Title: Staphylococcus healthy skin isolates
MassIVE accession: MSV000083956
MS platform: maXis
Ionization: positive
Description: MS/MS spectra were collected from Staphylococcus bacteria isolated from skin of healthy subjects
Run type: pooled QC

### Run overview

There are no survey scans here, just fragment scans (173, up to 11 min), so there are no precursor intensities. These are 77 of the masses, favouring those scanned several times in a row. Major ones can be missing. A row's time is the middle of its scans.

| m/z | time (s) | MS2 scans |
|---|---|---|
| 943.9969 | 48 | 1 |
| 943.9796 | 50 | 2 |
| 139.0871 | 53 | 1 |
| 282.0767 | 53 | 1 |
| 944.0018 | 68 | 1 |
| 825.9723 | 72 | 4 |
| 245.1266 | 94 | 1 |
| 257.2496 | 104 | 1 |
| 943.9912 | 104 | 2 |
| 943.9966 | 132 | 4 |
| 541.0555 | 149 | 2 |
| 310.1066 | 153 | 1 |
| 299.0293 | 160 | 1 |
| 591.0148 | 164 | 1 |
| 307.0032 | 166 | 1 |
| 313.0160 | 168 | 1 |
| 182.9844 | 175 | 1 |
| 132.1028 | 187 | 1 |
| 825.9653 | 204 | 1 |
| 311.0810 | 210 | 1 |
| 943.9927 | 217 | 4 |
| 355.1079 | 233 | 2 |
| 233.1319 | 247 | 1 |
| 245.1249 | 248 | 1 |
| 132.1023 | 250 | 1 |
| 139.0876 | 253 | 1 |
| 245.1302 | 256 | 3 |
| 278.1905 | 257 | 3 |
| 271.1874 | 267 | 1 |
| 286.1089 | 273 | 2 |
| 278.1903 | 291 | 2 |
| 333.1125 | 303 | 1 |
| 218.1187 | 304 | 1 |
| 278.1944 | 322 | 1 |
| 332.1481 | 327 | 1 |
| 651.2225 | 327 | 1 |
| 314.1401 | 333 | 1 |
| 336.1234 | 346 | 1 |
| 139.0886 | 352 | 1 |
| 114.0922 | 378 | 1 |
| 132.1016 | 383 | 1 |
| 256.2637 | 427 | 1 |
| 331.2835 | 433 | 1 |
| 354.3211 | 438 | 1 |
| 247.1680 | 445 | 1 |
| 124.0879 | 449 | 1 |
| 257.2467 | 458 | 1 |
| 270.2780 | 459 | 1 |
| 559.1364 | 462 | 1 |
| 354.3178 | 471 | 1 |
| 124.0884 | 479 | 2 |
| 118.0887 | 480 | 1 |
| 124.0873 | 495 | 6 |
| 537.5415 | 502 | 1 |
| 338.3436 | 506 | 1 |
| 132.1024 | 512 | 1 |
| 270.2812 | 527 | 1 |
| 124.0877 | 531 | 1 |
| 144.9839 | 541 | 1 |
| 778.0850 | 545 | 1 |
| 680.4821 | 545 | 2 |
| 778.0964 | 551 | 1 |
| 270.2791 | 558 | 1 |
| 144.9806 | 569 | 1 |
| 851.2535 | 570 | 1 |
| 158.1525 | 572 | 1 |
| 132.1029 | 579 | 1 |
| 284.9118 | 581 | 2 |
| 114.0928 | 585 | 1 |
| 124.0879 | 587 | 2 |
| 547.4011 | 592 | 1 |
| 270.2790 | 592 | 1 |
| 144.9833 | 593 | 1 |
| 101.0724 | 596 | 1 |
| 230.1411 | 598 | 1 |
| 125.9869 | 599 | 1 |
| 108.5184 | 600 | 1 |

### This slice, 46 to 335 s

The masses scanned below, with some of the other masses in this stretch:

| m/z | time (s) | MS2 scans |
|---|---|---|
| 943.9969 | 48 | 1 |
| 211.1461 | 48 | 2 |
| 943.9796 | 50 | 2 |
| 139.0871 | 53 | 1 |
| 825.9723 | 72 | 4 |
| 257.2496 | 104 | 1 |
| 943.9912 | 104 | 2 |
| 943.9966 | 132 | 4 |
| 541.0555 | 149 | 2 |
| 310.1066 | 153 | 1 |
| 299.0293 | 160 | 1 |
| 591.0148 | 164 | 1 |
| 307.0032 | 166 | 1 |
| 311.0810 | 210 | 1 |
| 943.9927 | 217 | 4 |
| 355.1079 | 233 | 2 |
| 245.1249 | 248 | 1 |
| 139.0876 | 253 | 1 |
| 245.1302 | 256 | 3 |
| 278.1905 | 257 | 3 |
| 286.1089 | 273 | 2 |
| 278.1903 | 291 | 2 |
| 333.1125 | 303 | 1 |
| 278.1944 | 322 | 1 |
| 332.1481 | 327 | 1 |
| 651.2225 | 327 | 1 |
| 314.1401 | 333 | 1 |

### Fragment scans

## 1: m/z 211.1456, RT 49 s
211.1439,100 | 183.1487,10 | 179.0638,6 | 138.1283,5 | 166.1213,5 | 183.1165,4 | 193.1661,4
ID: Likely formula C11H18N2O2 ([M+H]+, ion C11H19N2O2+). This scan alone may not settle the call. Estimated probability 0.76.
Chance of each structure for C11H18N2O2 [M+H]+:
  Cyclo(proline-leucine), CC(C)CC1NC(=O)C2CCCN2C1=O (0.25)
  none of these (0.75)
Fragment ions:
  211.1439 = precursor
  183.1487 = C10H19N2O+
  166.1213 = C10H16NO+
  138.1283 = C9H16N+

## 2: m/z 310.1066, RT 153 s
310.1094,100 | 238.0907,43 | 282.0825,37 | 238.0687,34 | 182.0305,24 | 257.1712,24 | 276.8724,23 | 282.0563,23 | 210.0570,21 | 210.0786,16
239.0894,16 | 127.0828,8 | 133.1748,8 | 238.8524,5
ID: Tentative composition C18H16NO4+. This scan alone may not settle the call. Much of the strong signal is not assigned to this ion.

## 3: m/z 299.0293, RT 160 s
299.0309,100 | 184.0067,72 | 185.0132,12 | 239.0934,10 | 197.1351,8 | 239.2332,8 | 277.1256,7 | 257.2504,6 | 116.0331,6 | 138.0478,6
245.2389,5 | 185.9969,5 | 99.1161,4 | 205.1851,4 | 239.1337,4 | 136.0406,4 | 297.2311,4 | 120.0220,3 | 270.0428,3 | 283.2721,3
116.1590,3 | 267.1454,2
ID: By mass alone: 116.0331 C4H6NO3+. Candidate ion formulas, none certain: C11H11N2O6S+, score 0.10.

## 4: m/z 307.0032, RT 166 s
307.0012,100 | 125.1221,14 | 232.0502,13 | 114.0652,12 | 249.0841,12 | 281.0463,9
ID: Composition C10H9ClN4NaO2S+; not identified further. Another ion of the same compound would help confirm this.

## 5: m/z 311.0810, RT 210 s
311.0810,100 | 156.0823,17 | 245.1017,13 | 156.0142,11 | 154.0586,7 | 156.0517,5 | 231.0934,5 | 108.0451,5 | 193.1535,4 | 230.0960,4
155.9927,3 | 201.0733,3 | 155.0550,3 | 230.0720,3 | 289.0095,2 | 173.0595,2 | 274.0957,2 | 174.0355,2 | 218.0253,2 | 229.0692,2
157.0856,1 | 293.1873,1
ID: Likely formula C12H14N4O4S ([M+H]+, ion C12H15N4O4S+).

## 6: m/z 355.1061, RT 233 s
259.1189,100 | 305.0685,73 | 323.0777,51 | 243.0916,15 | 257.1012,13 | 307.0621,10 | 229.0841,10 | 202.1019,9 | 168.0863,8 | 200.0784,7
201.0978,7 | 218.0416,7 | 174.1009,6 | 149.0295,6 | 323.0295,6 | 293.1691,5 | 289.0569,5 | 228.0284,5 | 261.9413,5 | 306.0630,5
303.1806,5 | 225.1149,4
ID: Precursor loses CH4O to 323.0777. Candidate ion formulas, none certain: C14H19N4O5S+, score 0.09.

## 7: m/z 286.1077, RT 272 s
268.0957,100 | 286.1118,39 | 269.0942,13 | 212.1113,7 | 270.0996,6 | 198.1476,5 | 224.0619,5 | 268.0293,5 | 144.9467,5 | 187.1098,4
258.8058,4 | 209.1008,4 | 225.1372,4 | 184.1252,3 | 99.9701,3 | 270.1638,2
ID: Tentative composition C16H16NO4+. This scan alone may not settle the call. Estimated probability 0.84.
Chance of each structure for C16H15NO4 [M+H]+:
  Coumarin 343, O=C(O)c1cc2cc3c4c(c2oc1=O)CCCN4CCC3 (0.11)
  none of these (0.89)
Fragment ions:
  268.0957 = C16H14NO3+
  187.1098 = C13H15O+

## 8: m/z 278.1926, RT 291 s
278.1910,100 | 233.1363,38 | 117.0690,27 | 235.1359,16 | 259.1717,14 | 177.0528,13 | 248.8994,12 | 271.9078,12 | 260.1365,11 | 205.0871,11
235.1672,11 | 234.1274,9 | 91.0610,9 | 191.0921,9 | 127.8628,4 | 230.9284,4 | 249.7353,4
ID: Composition C20H24N+; not identified further. This scan alone may not settle the call.

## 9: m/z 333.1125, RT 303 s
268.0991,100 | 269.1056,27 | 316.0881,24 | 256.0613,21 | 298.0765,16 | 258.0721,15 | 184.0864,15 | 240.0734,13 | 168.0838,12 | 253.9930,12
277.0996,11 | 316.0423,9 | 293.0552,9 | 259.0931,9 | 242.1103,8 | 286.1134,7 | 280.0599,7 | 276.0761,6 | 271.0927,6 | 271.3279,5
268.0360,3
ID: Precursor loses NH3 to 316.0881, H2O + NH3 to 298.0765.

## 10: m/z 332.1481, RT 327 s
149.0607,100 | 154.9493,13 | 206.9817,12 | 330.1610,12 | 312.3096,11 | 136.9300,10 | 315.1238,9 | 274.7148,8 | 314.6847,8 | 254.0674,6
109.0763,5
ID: [M+NH4]+ of C18H18O5: Diethylene glycol dibenzoate, O=C(OCCOCCOC(=O)c1ccccc1)c1ccccc1. Estimated probability 0.90. Class: Benzene and substituted derivatives. This scan alone may not settle the call.
Chance of each structure for C18H18O5 [M+NH4]+:
  Diethylene glycol dibenzoate, O=C(OCCOCCOC(=O)c1ccccc1)c1ccccc1 (0.90)
  none of these (0.10)
Fragment ions:
  315.1238 = C18H19O5+
  149.0607 = C9H9O2+

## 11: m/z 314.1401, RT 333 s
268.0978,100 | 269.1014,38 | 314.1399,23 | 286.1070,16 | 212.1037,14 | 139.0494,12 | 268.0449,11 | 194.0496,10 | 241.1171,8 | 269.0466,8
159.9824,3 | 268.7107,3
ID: Reads as calcium adduct ion (CaC17H24NO2+). Estimated probability 0.59.

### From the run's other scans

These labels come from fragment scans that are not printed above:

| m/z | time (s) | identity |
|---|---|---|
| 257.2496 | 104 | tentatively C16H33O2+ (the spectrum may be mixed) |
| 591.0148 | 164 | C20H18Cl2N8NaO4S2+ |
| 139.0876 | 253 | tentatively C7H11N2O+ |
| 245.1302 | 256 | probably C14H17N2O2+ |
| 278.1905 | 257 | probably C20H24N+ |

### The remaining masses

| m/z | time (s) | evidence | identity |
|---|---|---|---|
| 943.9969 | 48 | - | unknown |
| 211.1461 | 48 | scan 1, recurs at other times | probably C11H18N2O2 [M+H]+ (perhaps background, or a peak's tail) |
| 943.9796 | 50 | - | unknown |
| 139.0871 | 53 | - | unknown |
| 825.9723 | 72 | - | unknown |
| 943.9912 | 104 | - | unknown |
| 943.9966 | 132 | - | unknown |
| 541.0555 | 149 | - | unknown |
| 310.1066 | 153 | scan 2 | tentatively C18H16NO4+ (the spectrum may be mixed) |
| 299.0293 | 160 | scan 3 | unknown |
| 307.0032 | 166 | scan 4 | probably C10H9ClN4NaO2S+ |
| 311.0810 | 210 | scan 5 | probably C12H14N4O4S [M+H]+ |
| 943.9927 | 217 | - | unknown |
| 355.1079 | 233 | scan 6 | unknown |
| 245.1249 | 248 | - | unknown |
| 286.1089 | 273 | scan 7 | tentatively C16H16NO4+ |
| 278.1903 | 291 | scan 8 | probably C20H24N+ |
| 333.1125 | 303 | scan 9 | unknown |
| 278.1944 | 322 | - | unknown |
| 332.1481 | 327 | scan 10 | likely Diethylene glycol dibenzoate, C18H18O5 [M+NH4]+, usually a lab contaminant |
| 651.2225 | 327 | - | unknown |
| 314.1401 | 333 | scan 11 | probably a calcium adduct ion |